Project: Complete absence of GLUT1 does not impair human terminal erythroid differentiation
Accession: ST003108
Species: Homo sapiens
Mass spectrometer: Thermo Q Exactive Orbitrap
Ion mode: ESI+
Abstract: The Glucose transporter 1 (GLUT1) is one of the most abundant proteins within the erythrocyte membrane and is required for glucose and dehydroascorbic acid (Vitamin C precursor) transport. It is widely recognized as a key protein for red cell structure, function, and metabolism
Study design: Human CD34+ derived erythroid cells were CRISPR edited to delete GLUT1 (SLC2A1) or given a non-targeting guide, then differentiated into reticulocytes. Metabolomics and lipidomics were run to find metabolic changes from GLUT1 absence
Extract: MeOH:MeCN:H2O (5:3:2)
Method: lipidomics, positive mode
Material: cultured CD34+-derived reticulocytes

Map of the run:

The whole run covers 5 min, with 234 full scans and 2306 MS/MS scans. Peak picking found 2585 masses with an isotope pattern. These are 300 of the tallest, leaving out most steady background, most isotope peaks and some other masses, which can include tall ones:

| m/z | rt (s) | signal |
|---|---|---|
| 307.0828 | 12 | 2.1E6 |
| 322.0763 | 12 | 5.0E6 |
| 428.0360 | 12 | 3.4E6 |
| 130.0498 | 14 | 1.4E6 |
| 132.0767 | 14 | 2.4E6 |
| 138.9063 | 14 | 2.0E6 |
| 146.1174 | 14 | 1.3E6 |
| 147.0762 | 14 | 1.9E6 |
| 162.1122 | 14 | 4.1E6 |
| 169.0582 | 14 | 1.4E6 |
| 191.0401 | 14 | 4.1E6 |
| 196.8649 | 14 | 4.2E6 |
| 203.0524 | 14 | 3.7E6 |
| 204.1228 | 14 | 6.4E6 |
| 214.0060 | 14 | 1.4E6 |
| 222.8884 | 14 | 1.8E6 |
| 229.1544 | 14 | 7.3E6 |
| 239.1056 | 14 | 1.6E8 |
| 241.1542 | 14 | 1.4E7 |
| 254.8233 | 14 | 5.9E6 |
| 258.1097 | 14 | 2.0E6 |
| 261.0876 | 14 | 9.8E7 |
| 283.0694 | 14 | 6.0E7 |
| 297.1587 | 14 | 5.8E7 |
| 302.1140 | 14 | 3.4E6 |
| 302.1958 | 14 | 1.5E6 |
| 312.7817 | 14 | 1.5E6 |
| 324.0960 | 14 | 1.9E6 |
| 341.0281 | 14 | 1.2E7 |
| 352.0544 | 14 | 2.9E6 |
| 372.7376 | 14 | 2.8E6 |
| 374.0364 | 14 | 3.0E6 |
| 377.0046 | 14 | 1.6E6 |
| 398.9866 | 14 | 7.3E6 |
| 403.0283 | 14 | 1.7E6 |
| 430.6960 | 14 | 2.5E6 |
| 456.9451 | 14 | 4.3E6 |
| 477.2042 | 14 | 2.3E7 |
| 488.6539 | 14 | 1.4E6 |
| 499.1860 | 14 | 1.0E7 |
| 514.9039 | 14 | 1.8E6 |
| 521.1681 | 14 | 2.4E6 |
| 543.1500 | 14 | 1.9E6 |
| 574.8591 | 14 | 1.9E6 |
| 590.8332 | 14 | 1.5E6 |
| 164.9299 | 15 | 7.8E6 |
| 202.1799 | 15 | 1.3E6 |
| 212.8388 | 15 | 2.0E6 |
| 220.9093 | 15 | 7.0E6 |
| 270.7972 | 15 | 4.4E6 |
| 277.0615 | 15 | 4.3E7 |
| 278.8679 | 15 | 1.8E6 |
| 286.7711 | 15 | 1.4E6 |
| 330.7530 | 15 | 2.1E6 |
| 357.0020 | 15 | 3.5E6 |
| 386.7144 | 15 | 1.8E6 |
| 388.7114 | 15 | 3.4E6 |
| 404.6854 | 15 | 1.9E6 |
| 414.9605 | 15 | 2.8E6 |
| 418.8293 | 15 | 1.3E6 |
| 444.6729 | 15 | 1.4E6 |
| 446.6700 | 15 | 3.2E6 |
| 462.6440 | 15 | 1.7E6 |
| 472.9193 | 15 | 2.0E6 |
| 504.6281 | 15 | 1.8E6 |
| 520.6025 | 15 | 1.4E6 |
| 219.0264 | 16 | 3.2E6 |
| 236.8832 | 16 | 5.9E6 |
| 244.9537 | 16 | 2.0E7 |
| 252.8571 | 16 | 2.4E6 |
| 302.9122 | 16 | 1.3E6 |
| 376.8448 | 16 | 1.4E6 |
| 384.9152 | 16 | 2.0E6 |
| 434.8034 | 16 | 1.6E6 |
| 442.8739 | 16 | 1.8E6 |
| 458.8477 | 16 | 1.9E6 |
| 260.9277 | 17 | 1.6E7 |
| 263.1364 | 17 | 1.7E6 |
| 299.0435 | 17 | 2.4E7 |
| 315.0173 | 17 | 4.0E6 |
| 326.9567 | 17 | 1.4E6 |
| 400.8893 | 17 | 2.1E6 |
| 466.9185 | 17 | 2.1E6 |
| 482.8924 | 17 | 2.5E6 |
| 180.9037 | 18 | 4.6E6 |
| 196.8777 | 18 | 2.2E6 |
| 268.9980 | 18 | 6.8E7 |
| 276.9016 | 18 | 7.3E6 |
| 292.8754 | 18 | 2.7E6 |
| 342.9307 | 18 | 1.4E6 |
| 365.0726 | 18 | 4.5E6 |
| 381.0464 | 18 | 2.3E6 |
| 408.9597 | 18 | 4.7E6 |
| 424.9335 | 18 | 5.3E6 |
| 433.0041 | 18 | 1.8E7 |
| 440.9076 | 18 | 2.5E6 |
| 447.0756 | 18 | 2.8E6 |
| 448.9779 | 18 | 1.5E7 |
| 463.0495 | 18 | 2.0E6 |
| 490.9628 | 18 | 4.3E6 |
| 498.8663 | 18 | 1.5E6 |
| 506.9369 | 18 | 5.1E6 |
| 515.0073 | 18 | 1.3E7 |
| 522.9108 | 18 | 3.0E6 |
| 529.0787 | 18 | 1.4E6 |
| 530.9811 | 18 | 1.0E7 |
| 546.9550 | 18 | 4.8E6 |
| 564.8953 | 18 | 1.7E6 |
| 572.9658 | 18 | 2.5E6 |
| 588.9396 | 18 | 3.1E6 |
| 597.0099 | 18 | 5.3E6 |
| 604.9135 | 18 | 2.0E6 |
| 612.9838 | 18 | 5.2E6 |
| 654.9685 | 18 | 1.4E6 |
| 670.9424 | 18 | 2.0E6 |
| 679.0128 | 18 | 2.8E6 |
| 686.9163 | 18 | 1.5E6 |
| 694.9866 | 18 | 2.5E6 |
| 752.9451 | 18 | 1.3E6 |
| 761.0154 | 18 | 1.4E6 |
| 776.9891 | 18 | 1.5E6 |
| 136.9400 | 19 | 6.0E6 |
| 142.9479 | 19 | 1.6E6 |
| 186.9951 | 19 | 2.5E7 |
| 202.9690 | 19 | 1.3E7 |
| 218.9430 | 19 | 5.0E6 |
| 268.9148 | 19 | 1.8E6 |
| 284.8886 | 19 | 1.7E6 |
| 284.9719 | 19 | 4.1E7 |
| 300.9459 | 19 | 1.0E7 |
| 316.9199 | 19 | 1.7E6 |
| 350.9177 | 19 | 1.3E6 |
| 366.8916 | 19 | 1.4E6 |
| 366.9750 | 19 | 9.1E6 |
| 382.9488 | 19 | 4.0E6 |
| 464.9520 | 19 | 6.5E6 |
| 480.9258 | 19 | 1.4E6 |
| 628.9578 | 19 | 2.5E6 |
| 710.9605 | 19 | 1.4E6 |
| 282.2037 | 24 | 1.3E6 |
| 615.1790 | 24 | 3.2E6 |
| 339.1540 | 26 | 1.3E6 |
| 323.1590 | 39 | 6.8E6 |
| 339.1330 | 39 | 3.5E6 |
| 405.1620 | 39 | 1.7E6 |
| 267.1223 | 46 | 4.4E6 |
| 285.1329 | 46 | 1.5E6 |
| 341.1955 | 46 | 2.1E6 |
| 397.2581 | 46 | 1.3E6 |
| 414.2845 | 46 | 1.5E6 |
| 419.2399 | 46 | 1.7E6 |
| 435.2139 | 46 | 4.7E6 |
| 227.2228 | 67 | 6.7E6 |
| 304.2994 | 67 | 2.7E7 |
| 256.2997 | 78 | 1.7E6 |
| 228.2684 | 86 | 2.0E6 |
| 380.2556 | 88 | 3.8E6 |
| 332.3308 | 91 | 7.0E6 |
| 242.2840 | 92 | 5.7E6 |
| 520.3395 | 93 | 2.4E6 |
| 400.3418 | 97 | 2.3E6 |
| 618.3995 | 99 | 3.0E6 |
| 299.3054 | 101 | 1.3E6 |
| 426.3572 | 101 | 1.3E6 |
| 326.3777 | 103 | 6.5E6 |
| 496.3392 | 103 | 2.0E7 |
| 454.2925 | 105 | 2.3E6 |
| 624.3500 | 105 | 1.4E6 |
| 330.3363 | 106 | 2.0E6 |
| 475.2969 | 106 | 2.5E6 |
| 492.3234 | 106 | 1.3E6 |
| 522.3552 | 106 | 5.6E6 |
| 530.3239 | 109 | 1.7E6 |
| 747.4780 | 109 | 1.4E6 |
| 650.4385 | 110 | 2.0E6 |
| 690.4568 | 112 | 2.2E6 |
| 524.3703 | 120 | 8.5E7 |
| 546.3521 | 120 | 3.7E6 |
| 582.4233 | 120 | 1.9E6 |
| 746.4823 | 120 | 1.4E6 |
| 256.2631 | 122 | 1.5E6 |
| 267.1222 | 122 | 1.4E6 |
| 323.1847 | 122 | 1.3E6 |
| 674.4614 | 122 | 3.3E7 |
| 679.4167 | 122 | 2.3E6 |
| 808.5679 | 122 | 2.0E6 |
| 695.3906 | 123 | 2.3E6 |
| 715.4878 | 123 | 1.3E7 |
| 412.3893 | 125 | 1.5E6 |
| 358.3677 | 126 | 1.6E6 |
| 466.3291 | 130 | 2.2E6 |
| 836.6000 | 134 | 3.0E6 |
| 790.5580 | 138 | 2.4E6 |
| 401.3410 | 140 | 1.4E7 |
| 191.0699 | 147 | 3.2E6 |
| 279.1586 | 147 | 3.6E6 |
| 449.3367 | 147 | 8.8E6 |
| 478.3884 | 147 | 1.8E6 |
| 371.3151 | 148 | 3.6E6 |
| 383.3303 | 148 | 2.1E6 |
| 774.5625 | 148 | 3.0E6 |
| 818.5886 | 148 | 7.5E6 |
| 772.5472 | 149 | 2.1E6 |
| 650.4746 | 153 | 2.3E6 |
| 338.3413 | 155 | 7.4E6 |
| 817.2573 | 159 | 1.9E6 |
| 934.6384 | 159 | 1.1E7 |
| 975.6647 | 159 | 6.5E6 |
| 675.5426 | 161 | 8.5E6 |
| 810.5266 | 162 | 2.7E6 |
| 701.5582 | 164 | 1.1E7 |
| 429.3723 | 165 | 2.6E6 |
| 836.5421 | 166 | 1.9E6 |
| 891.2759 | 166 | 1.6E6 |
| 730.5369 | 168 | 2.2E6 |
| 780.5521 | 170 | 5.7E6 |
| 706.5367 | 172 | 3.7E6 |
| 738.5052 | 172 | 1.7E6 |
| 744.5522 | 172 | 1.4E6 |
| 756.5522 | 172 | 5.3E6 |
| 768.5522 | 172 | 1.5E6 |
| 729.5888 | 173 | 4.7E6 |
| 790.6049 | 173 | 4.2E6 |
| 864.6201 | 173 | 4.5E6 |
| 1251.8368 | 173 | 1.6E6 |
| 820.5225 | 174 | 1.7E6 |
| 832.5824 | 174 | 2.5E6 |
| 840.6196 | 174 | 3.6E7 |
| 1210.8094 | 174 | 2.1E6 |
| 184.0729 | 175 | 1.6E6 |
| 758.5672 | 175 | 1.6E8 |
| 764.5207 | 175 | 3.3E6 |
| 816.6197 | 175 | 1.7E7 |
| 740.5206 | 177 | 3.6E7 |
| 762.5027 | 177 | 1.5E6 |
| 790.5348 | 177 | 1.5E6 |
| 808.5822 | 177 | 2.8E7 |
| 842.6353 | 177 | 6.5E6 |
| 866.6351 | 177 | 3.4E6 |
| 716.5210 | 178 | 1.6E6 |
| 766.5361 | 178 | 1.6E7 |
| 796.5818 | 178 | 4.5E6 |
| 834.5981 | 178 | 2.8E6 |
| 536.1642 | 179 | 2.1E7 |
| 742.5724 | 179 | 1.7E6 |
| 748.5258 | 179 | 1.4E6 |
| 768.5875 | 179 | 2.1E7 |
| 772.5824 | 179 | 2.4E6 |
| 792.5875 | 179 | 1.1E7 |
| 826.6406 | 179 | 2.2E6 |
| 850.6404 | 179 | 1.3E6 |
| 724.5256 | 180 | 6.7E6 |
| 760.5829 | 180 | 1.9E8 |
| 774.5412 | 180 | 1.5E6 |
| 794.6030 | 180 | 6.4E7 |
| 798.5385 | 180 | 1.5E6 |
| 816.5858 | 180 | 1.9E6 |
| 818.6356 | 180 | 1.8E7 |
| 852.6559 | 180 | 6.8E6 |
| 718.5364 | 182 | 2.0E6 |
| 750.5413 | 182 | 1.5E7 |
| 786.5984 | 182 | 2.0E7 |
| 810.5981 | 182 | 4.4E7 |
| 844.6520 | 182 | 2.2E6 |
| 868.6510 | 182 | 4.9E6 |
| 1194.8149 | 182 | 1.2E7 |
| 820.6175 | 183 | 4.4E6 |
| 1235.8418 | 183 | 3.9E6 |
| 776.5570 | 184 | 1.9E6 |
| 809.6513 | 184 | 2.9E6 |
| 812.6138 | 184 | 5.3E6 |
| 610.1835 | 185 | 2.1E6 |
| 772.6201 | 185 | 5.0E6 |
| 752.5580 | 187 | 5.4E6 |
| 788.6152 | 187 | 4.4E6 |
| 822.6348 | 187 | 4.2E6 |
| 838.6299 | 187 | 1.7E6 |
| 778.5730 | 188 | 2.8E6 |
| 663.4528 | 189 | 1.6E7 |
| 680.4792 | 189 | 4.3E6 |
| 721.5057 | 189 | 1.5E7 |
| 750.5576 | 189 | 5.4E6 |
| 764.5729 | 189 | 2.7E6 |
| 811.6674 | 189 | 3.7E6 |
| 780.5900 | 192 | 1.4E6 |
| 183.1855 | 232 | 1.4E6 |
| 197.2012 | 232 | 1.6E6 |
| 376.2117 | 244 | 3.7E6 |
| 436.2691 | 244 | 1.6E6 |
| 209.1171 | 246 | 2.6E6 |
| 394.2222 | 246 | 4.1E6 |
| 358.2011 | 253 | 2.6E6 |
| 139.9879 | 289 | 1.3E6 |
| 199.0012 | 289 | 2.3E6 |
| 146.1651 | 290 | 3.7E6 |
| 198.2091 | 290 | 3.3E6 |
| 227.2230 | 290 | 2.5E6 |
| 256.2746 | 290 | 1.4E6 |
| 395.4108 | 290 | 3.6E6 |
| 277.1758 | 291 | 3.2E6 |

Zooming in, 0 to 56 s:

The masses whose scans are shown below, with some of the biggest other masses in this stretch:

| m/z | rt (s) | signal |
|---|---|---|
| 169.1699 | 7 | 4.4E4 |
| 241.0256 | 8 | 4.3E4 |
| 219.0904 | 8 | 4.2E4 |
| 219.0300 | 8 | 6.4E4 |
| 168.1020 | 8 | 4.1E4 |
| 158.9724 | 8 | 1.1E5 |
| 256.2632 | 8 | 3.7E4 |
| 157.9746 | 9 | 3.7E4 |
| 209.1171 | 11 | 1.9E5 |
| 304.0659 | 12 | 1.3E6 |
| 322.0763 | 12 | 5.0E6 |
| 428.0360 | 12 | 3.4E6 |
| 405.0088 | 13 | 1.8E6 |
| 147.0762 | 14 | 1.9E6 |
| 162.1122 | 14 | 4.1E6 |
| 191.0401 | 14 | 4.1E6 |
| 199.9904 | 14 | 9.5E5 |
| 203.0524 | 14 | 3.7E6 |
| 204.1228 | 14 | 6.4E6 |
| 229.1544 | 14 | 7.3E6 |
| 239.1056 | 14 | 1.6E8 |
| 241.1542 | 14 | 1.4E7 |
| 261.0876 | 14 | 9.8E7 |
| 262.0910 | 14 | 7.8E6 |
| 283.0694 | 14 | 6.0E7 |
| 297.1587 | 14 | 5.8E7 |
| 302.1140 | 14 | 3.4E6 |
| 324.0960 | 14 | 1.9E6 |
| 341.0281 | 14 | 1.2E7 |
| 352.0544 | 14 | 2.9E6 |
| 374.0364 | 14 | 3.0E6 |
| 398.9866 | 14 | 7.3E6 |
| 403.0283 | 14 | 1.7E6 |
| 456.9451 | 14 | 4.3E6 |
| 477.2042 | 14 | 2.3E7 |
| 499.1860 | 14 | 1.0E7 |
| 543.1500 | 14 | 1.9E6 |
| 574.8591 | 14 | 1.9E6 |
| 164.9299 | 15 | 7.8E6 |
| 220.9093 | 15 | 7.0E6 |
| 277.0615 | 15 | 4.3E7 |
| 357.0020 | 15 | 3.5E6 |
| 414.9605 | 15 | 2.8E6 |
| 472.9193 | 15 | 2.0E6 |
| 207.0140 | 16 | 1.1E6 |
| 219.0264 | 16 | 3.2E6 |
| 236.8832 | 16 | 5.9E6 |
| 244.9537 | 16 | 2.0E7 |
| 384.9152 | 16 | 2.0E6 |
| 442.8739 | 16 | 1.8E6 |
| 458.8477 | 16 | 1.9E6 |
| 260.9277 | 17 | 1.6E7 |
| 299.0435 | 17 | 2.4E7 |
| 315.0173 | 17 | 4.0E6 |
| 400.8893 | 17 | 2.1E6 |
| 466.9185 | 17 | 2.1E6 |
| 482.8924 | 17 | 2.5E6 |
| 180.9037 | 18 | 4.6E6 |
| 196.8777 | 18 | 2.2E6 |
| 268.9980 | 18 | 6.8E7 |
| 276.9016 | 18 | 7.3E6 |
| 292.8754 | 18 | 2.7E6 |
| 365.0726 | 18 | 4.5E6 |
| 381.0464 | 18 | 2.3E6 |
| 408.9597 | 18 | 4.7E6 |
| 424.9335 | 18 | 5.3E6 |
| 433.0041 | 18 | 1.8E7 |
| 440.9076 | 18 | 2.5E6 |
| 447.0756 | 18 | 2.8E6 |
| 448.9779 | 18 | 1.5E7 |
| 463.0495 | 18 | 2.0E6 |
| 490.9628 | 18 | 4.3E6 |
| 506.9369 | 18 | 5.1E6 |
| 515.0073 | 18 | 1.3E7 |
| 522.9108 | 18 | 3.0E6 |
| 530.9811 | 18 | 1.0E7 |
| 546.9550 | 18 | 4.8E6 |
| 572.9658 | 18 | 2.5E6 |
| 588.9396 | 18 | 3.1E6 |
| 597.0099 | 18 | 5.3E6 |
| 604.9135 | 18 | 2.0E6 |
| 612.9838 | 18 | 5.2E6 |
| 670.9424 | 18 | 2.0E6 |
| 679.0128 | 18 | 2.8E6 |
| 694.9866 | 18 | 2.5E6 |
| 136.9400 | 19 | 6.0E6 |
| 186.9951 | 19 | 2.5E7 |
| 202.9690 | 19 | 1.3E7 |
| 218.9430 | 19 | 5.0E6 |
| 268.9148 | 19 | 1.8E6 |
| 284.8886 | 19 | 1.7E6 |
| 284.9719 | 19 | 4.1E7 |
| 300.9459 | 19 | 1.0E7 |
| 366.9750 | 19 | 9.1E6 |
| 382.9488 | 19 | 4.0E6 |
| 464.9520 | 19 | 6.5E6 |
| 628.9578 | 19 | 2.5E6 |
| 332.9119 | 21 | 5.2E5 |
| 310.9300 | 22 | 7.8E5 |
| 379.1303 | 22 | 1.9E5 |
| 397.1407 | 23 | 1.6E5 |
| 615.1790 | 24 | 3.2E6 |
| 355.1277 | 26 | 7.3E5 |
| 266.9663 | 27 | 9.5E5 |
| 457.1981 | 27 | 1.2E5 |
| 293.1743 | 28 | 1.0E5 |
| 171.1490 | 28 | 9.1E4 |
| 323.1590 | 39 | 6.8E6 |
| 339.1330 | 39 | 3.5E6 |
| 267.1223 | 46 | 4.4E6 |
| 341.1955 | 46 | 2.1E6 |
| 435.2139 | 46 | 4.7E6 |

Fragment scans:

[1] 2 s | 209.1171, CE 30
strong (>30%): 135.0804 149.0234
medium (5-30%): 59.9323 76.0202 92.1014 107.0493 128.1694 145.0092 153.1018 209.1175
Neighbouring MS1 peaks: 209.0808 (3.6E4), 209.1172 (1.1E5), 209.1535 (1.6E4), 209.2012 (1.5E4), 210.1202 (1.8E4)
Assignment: The ion is C12H17O3+. A better scan would help confirm this. (p = 0.93).
Peak assignments: 107.0493 C7H7O+ | 135.0804 C9H11O+ | 209.1175 C12H17O3+ precursor

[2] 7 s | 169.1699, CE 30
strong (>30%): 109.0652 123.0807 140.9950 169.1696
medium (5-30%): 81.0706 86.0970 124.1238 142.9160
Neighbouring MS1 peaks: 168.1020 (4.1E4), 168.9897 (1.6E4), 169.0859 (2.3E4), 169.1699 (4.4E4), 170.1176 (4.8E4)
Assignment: Best ion formula, uncertain: C10H21N2+. The spectrum may be mixed.

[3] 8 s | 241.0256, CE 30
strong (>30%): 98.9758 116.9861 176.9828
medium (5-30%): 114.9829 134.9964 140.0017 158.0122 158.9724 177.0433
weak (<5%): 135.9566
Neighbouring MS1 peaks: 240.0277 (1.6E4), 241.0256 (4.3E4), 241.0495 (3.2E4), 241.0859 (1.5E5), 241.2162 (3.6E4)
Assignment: Likely inorganic or metal-containing ion. (p = 0.80) The spectrum may be mixed.

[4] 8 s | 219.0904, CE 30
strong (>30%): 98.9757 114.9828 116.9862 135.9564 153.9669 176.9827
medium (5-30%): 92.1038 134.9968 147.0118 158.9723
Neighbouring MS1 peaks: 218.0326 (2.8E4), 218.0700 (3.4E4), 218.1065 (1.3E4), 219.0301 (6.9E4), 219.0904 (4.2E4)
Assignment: Likely inorganic or metal-containing ion. (p = 0.80) The spectrum may be mixed.

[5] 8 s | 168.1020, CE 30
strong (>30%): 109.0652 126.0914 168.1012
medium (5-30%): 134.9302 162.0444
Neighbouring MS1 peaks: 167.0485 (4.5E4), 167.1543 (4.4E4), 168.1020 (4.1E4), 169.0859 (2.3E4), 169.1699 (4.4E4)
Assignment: The ion is C9H14NO2+. (p = 1.00).
Peak assignments: 109.0652 C7H9O+ | 126.0914 C7H12NO+ | 168.1012 C9H14NO2+ precursor

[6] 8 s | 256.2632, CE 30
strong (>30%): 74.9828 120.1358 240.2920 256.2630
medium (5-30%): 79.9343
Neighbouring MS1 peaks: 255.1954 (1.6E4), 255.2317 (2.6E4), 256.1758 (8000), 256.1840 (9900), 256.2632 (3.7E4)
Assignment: Best ion formula, uncertain: C16H34NO+. The spectrum may be mixed.

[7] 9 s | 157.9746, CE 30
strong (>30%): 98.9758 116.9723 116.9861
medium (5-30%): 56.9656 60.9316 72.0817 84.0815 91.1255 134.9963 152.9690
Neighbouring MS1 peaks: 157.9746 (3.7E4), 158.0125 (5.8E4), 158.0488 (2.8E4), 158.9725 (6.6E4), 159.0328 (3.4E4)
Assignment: Likely inorganic or metal-containing ion. (p = 0.80) The spectrum may be mixed.

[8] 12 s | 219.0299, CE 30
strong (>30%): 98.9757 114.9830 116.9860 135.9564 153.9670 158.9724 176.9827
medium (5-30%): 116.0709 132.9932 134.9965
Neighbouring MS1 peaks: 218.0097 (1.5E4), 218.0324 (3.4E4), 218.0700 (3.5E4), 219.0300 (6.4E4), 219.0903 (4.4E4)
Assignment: Likely inorganic or metal-containing ion. (p = 0.80) The spectrum may be mixed.

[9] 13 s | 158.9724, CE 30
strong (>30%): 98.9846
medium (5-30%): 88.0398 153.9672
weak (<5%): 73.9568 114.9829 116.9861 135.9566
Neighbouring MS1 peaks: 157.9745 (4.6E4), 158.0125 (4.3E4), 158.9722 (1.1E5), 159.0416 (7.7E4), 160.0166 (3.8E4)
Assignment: Likely inorganic or metal-containing ion. (p = 0.80) The spectrum may be mixed.

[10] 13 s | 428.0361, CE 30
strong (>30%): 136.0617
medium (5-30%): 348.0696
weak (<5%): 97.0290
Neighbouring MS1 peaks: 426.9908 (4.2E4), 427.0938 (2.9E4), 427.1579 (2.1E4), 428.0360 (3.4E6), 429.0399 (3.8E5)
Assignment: [M+H]+ of C10H15N5O10P2; best candidate, uncertain: Adenosine 5'-diphosphate, Nc1ncnc2c1ncn2C1OC(COP(=O)(O)OP(=O)(O)O)C(O)C1O. (p = 0.69). Class: Purine nucleotides.
Candidates for C10H15N5O10P2 [M+H]+, with the chance of each: Adenosine 5'-diphosphate, Nc1ncnc2c1ncn2C1OC(COP(=O)(O)OP(=O)(O)O)C(O)C1O (0.69) | Adenosine 3',5'-diphosphate, Nc1ncnc2c1ncn2C1OC(COP(=O)(O)O)C(OP(=O)(O)O)C1O (0.05) | not listed (0.26)

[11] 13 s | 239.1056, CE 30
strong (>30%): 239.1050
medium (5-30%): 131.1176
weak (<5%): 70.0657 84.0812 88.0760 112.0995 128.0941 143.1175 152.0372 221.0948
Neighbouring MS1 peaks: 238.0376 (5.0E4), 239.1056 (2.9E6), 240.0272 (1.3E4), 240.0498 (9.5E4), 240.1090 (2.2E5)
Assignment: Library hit: 4-(2-Hydroxyethyl)-1-piperazineethanesulfonic acid; C8H18N2O4S; [M+H]+; O=S(=O)([O-])CCN1CC[NH+](CCO)CC1. Belongs to Organoheterocyclic compounds > Diazinanes.
Peak assignments: 70.0657 C4H8N+ | 84.0812 C5H10N+ | 88.0760 C4H10NO+ | 131.1176 C6H15N2O+ | 143.1175 C7H15N2O+ | 152.0372 C4H10NO3S+ | 239.1050 C8H19N2O4S+ precursor

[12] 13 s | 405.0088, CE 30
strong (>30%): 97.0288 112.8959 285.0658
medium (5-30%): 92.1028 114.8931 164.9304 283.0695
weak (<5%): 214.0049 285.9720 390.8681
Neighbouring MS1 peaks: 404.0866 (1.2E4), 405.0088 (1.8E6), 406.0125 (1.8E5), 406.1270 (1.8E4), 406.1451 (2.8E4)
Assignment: The ion is C9H15N2O12P2+. Some main peaks are unassigned, so the spectrum may be mixed.

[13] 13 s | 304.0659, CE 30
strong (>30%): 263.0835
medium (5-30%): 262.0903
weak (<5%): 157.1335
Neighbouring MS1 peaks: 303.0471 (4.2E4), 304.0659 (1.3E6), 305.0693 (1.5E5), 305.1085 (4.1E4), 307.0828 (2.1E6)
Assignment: The ion is C11H14NO9+. A better scan would help confirm this. Some main peaks are unassigned, so the spectrum may be mixed.

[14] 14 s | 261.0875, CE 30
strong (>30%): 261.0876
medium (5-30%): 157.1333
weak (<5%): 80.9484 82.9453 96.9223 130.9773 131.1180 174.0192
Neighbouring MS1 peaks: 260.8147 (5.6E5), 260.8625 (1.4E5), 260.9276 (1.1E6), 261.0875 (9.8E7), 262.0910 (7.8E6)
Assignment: Appears at about the same time as scan 11, and the two masses fit one molecule, C8H18N2O4S, as [M+H]+ there and [M+Na]+ here. Likely 4-(2-Hydroxyethyl)-1-piperazineethanesulfonic acid, O=S(=O)(O)CCN1CCN(CCO)CC1 (C8H18N2O4S, [M+Na]+). (p = 0.83).
Candidates for C8H18N2O4S [M+Na]+, with the chance of each: 4-(2-Hydroxyethyl)-1-piperazineethanesulfonic acid, O=S(=O)(O)CCN1CCN(CCO)CC1 (0.83) | not listed (0.17)
Peak assignments: 130.9773 C2H4NaO3S+ | 131.1180 C6H15N2O+ from *N1CCN(CCO)CC1 | 157.1333 C8H17N2O+ from *CCN1CCN(CCO)CC1 | 174.0192 C4H9NNaO3S+ | 261.0876 C8H18N2NaO4S+ precursor

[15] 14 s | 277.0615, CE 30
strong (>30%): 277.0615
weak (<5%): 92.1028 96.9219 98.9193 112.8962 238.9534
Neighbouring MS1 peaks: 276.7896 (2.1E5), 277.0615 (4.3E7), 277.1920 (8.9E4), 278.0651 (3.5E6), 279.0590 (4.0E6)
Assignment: Elutes with scan 11, and together they fit one molecule, C8H18N2O4S, as [M+H]+ there and [M+K]+ here. That would make the ion C8H18KN2O4S+.

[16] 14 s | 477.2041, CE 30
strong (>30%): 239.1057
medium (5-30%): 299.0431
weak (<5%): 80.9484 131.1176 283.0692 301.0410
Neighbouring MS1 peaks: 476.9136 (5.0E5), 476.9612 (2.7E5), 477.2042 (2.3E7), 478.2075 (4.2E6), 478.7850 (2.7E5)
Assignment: Appears at about the same time as scan 11, and the two masses fit one molecule, C8H18N2O4S, as [M+H]+ there and [2M+H]+ here. The ion is then C16H37N4O8S2+.

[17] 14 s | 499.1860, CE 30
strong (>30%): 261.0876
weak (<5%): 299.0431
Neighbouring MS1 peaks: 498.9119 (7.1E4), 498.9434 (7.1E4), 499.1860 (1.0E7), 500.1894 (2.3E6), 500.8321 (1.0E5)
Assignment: Appears at about the same time as scan 11, and together they fit one molecule, C8H18N2O4S, as [M+H]+ there and [2M+Na]+ here. So this ion is probably C16H36N4NaO8S2+.

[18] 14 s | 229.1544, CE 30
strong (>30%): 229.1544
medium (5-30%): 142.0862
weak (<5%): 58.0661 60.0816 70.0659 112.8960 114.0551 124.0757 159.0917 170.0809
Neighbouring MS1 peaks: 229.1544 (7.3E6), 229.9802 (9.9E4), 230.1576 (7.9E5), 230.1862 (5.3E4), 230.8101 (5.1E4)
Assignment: [M]+ of C11H21N2O3; best candidate, uncertain: Tmap, CC(C(=O)N1CCCC1C(=O)[O-])[N+](C)(C)C. (p = 0.68). Class: Carboxylic acids and derivatives.
Candidates for C11H20N2O3 [M]+, with the chance of each: Tmap, CC(C(=O)N1CCCC1C(=O)[O-])[N+](C)(C)C (0.68) | not listed (0.32)
Peak assignments: 58.0661 C3H8N+ | 60.0816 C3H10N+ | 70.0659 C4H8N+ | 114.0551 C5H8NO2+ | 124.0757 C7H10NO+ | 142.0862 C7H12NO2+ | 159.0917 C10H11N2+ | 170.0809 C8H12NO3+ | 229.1544 C11H21N2O3+ precursor

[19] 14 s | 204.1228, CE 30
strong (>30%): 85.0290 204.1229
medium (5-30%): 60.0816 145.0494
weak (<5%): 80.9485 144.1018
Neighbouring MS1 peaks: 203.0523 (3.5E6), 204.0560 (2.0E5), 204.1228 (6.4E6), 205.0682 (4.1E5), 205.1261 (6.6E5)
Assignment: The ion is C9H18NO4+. (p = 1.00). Class: Carboxylic acids and derivatives.
Peak assignments: 60.0816 C3H10N+ | 85.0290 C4H5O2+ | 145.0494 C6H9O4+ | 204.1229 C9H18NO4+ precursor

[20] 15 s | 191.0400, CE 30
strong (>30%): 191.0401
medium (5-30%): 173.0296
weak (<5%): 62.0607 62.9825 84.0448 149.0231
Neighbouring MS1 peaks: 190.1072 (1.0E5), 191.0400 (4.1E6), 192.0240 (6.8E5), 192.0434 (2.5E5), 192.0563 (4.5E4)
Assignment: Neutral losses: H2O to 173.0296.

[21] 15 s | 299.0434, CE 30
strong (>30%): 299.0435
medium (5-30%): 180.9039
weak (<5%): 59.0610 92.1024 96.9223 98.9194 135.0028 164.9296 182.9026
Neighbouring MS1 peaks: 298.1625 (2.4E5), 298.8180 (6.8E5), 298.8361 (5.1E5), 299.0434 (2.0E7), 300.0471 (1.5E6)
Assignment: Likely inorganic or metal-containing ion. (p = 0.80)

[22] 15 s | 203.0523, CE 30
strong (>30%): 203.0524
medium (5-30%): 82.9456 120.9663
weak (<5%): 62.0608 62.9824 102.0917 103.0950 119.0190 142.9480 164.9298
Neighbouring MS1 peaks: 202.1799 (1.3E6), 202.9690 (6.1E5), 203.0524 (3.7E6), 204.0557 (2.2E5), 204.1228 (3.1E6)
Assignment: Best ion formula, uncertain: C6H12NaO6+. A better scan would help confirm this.

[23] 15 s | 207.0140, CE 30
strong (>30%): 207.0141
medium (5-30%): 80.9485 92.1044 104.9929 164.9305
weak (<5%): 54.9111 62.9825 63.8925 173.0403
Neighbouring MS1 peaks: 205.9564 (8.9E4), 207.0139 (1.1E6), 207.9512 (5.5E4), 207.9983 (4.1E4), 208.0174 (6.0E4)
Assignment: Likely inorganic or metal-containing ion. (p = 0.65)

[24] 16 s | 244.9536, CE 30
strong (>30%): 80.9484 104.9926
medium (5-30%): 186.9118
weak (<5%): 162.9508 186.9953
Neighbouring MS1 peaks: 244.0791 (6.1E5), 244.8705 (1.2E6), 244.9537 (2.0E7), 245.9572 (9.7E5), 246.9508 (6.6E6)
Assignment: Likely inorganic or metal-containing ion. (p = 0.80)

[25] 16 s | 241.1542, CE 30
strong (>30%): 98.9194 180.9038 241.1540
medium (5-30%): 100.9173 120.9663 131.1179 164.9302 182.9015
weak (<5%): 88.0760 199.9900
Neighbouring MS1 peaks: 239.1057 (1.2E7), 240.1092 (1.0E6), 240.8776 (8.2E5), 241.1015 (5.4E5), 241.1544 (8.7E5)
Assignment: The ion is C12H21N2O3+. A better scan would help confirm this. The spectrum may be mixed.

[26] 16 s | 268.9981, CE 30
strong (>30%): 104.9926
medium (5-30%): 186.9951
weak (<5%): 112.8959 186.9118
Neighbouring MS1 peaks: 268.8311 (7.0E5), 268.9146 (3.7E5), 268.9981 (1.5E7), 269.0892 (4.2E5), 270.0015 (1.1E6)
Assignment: Probably not a sample metabolite as such: salt cluster ion, C6H9O6Na4+. (p = 0.97)

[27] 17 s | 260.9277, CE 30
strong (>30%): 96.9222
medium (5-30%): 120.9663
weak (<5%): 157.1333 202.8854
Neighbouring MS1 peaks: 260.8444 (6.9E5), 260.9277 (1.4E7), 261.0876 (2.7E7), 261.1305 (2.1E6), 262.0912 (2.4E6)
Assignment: Likely inorganic or metal-containing ion. (p = 0.80) The spectrum may be mixed.

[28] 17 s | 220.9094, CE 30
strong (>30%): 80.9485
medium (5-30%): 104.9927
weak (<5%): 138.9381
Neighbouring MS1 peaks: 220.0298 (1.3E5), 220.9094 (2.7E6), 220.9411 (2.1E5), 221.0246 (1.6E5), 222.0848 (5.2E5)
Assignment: Probably not a sample metabolite as such: salt cluster ion, C2H3O2Cl2Na4+. (p = 0.97)

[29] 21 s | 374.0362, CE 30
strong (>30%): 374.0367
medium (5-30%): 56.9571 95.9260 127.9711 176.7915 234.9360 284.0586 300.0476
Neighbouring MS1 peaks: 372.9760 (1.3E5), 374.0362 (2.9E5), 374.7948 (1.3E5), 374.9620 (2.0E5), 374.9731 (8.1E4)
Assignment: Likely inorganic or metal-containing ion. (p = 0.65)

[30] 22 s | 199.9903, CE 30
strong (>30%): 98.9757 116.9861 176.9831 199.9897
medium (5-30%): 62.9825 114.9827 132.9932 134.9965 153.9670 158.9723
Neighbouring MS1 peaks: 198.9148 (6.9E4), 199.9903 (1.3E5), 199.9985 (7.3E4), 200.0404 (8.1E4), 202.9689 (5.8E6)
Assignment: Likely inorganic or metal-containing ion. (p = 0.65) The spectrum may be mixed.

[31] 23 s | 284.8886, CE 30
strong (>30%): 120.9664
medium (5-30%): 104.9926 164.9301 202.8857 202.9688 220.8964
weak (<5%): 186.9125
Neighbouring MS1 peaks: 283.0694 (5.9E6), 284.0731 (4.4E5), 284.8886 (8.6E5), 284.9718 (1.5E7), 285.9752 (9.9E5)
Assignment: Likely inorganic or metal-containing ion. (p = 0.80) The spectrum may be mixed.

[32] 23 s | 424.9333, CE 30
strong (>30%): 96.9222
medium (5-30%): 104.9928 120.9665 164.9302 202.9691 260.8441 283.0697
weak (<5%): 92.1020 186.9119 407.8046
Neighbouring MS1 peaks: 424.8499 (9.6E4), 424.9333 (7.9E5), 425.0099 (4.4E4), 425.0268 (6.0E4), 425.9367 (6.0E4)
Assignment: Likely inorganic or metal-containing ion. (p = 0.80)

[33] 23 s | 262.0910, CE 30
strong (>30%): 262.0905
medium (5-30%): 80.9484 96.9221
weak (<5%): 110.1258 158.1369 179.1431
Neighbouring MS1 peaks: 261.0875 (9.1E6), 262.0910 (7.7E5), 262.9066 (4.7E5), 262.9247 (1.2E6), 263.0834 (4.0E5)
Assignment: Best ion formula, uncertain: C8H18N2NaO4S+. The selected precursor is its M+1 isotope peak.

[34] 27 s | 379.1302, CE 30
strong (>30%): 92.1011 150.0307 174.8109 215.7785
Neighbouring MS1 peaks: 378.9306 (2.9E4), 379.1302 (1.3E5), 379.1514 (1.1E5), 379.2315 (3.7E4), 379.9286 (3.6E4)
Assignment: Best ion formula, uncertain: C21H24KO4+. Another ion of the same compound would help confirm this. Some main peaks are unassigned, so the spectrum may be mixed. The spectrum may be mixed.

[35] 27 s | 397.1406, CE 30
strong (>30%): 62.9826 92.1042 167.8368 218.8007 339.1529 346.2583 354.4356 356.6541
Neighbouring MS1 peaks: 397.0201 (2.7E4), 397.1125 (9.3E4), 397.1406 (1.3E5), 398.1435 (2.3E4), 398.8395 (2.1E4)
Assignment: The ion is C21H26KO5+. Another ion of the same compound would help confirm this. Some main peaks are unassigned, so the spectrum may be mixed. The spectrum may be mixed.

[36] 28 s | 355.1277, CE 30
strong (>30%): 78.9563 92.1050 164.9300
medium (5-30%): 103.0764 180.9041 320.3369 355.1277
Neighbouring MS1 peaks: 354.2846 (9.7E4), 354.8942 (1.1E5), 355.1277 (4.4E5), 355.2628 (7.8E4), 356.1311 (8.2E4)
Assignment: Best ion formula, uncertain: C17H25KNaO4+. Another ion of the same compound would help confirm this. Some main peaks are unassigned, so the spectrum may be mixed.

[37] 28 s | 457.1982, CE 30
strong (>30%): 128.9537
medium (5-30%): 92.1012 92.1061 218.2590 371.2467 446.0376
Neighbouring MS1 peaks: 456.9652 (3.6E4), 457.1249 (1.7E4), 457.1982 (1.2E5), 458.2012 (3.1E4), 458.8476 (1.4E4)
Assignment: Best ion formula, uncertain: C24H34KO6+. Another ion of the same compound would help confirm this. Some main peaks are unassigned, so the spectrum may be mixed.

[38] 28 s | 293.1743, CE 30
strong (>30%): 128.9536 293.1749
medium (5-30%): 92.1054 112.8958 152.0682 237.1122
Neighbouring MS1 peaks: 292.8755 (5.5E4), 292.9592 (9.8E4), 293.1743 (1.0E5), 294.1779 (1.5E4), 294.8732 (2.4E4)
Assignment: Best ion formula, uncertain: C17H25O4+. Another ion of the same compound would help confirm this. Some main peaks are unassigned, so the spectrum may be mixed. The spectrum may be mixed.

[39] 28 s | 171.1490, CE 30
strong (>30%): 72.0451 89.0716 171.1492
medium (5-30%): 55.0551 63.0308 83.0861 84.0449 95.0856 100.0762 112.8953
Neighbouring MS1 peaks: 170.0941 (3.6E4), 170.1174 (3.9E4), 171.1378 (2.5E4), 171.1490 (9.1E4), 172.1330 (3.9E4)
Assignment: Tentatively 3-Cyclohexyl-1,1-dimethylurea, CN(C)C(=O)NC1CCCCC1 or a related isomer (C9H18N2O, [M+H]+). (p = 0.56).
Candidates for C9H18N2O [M+H]+, with the chance of each: 3-Cyclohexyl-1,1-dimethylurea, CN(C)C(=O)NC1CCCCC1 (0.38) | not listed (0.62)
Peak assignments: 55.0551 C4H7+ | 72.0451 C3H6NO+ | 83.0861 C6H11+ | 84.0449 C4H6NO+ | 89.0716 C3H9N2O+ | 95.0856 C7H11+ | 100.0762 C5H10NO+ | 171.1492 C9H19N2O+ precursor

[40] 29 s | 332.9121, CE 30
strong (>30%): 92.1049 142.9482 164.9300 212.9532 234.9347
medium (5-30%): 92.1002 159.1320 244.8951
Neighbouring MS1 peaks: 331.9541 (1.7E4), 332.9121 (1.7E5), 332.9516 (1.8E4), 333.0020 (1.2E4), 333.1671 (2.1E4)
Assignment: Likely inorganic or metal-containing ion. (p = 0.80)

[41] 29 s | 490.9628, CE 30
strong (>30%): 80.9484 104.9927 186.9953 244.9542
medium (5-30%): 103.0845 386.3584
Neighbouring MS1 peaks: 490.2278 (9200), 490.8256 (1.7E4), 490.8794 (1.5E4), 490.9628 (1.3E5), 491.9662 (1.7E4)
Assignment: Probably not a sample metabolite as such: salt cluster ion, C10H15O10ClNa7+. (p = 0.83)

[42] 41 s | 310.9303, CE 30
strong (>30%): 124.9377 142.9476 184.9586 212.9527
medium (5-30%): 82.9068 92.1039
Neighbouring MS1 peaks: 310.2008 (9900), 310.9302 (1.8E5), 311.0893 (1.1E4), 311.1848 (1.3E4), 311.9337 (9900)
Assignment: Likely inorganic or metal-containing ion. (p = 0.80)

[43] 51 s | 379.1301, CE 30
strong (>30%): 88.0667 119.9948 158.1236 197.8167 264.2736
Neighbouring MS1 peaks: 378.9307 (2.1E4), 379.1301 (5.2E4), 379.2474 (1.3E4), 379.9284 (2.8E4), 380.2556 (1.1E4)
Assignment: The ion is C21H24KO4+. Another ion of the same compound would help confirm this. Some main peaks are unassigned, so the spectrum may be mixed. The spectrum may be mixed.

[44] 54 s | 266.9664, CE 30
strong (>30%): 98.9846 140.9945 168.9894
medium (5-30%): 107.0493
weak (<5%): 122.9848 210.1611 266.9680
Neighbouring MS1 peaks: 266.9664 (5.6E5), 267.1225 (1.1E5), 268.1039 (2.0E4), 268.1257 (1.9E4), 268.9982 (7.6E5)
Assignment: [M+H]+ of C3H8O10P2; best candidate, uncertain: 1,3-Bisphosphoglyceric acid, O=C(OP(=O)(O)O)C(O)COP(=O)(O)O. (p = 0.52).
Candidates for C3H8O10P2 [M+H]+, with the chance of each: 1,3-Bisphosphoglyceric acid, O=C(OP(=O)(O)O)C(O)COP(=O)(O)O (0.52) | 2,3-Bisphosphoglyceric acid, O=C(O)C(COP(=O)(O)O)OP(=O)(O)O (0.22) | phosphono 3-hydroxy-2-phosphonooxypropanoate, O=C(OP(=O)(O)O)C(CO)OP(=O)(O)O (0.07) | not listed (0.19)
Peak assignments: 98.9846 H4O4P+ | 140.9945 C2H6O5P+ | 168.9894 C3H6O6P+ | 266.9680 C3H9O10P2+ precursor

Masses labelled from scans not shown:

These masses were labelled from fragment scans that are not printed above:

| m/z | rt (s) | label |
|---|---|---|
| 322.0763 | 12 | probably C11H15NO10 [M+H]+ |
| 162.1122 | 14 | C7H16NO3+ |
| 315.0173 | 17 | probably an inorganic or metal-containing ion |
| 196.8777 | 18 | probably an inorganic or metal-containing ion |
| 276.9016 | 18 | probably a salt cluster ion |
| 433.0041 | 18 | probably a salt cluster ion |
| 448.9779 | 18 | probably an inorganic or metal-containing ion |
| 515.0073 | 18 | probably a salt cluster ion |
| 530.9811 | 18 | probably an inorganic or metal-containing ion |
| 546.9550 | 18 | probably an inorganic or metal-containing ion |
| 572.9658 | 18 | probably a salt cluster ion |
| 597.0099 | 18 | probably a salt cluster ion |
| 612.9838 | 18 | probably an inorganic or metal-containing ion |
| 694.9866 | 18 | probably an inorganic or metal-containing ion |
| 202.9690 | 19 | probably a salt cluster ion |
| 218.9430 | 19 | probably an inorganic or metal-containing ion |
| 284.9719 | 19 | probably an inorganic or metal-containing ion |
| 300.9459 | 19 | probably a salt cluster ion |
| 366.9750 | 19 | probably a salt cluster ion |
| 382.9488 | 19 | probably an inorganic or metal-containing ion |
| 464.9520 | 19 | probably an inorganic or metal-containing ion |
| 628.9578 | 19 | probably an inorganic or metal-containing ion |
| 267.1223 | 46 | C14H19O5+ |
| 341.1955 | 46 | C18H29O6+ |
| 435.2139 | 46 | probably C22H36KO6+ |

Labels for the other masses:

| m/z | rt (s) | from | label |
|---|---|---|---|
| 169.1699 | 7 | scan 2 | tentatively C10H21N2+ (the spectrum may be mixed) |
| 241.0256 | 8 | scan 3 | probably an inorganic or metal-containing ion |
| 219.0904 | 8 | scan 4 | probably an inorganic or metal-containing ion |
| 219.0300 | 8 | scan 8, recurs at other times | probably an inorganic or metal-containing ion (perhaps background, or a peak's tail) |
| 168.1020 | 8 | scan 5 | C9H14NO2+ |
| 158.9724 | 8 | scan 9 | probably an inorganic or metal-containing ion |
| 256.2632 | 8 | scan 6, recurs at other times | tentatively C16H34NO+ (the spectrum may be mixed) (perhaps background, or a peak's tail) |
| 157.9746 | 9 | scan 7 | probably an inorganic or metal-containing ion |
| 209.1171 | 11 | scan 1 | probably C12H17O3+ |
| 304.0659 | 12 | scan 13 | probably C11H14NO9+ (the spectrum may be mixed) |
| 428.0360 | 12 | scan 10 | tentatively Adenosine 5'-diphosphate, C10H15N5O10P2 [M+H]+ |
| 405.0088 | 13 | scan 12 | probably C9H15N2O12P2+ (the spectrum may be mixed) |
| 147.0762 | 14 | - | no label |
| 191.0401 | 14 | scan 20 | no label |
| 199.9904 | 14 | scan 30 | probably an inorganic or metal-containing ion |
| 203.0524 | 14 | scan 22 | tentatively C6H12NaO6+ |
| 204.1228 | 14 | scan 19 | C9H18NO4+ |
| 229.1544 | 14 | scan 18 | tentatively Tmap, C11H21N2O3 [M]+ |
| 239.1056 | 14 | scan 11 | putatively 4-(2-Hydroxyethyl)-1-piperazineethanesulfonic acid, C8H18N2O4S [M+H]+, usually a lab contaminant |
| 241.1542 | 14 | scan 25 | probably C12H21N2O3+ (the spectrum may be mixed) |
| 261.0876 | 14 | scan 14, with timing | probably [M+Na]+ of the molecule that gives 239.1056 (C8H18N2O4S), usually a lab contaminant |
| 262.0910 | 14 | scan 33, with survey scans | probably an isotope peak of 261.0876 |
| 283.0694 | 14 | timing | probably [M+2Na-H]+ of the molecule that gives 239.1056 (C8H18N2O4S), usually a lab contaminant |
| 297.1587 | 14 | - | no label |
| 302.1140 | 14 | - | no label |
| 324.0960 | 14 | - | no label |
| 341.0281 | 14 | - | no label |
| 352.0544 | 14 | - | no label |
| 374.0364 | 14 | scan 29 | probably an inorganic or metal-containing ion |
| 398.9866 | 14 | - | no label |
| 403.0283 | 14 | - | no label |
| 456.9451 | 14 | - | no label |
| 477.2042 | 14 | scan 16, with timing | probably [2M+H]+ of the molecule that gives 239.1056 (C8H18N2O4S), usually a lab contaminant |
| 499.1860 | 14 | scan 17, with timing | probably [2M+Na]+ of the molecule that gives 239.1056 (C8H18N2O4S), usually a lab contaminant |
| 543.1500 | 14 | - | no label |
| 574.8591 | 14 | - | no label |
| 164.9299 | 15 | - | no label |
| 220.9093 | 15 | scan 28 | probably a salt cluster ion |
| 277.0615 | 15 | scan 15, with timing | probably [M+K]+ of the molecule that gives 239.1056 (C8H18N2O4S), usually a lab contaminant |
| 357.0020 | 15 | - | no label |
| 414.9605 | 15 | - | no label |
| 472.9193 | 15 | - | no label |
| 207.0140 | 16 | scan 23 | probably an inorganic or metal-containing ion |
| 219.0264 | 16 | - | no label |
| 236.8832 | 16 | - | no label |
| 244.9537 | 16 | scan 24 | probably an inorganic or metal-containing ion |
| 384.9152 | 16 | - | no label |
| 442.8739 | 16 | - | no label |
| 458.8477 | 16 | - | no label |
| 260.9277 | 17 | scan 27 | probably an inorganic or metal-containing ion |
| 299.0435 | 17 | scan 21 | probably an inorganic or metal-containing ion |
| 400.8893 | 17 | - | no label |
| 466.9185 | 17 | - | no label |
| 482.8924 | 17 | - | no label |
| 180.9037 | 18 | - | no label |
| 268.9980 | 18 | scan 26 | probably a salt cluster ion |
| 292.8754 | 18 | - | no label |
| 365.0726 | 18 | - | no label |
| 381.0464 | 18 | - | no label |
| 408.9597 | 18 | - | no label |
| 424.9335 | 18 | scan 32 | probably an inorganic or metal-containing ion |
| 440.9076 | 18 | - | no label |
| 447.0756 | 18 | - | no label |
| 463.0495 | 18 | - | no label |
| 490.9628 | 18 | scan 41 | probably a salt cluster ion |
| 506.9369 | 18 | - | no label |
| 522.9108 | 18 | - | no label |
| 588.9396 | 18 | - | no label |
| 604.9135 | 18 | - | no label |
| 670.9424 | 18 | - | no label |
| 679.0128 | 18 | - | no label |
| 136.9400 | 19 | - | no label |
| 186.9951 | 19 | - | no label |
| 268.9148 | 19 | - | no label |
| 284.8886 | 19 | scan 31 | probably an inorganic or metal-containing ion |
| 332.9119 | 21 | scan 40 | probably an inorganic or metal-containing ion |
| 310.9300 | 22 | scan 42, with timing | probably [M+2Na-H]+ of the molecule that gives 266.9663 (tentatively 1,3-Bisphosphoglyceric acid) |
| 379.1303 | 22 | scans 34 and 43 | tentatively C21H24KO4+ (the spectrum may be mixed) |
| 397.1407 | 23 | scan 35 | probably C21H26KO5+ (the spectrum may be mixed) |
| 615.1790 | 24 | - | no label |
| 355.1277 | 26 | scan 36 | tentatively C17H25KNaO4+ (the spectrum may be mixed) |
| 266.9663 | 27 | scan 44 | tentatively 1,3-Bisphosphoglyceric acid, C3H8O10P2 [M+H]+ |
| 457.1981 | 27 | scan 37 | tentatively C24H34KO6+ (the spectrum may be mixed) |
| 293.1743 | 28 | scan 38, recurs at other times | tentatively C17H25O4+ (the spectrum may be mixed) (perhaps background, or a peak's tail) |
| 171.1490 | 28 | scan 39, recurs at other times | tentatively 3-Cyclohexyl-1,1-dimethylurea or an isomer, C9H18N2O [M+H]+ (perhaps background, or a peak's tail) |
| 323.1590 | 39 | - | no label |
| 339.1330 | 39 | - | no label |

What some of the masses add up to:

- At 14 s, 6 masses probably come from one molecule, putatively 4-(2-Hydroxyethyl)-1-piperazineethanesulfonic acid (C8H18N2O4S), usually a lab contaminant: 239.1056 [M+H]+, 261.0876 [M+Na]+, 277.0615 [M+K]+, 283.0694 [M+2Na-H]+, 477.2042 [2M+H]+ and 499.1860 [2M+Na]+.
- At 27 s, 2 masses probably come from one molecule, tentatively 1,3-Bisphosphoglyceric acid (C3H8O10P2): 266.9663 [M+H]+ and 310.9300 [M+2Na-H]+.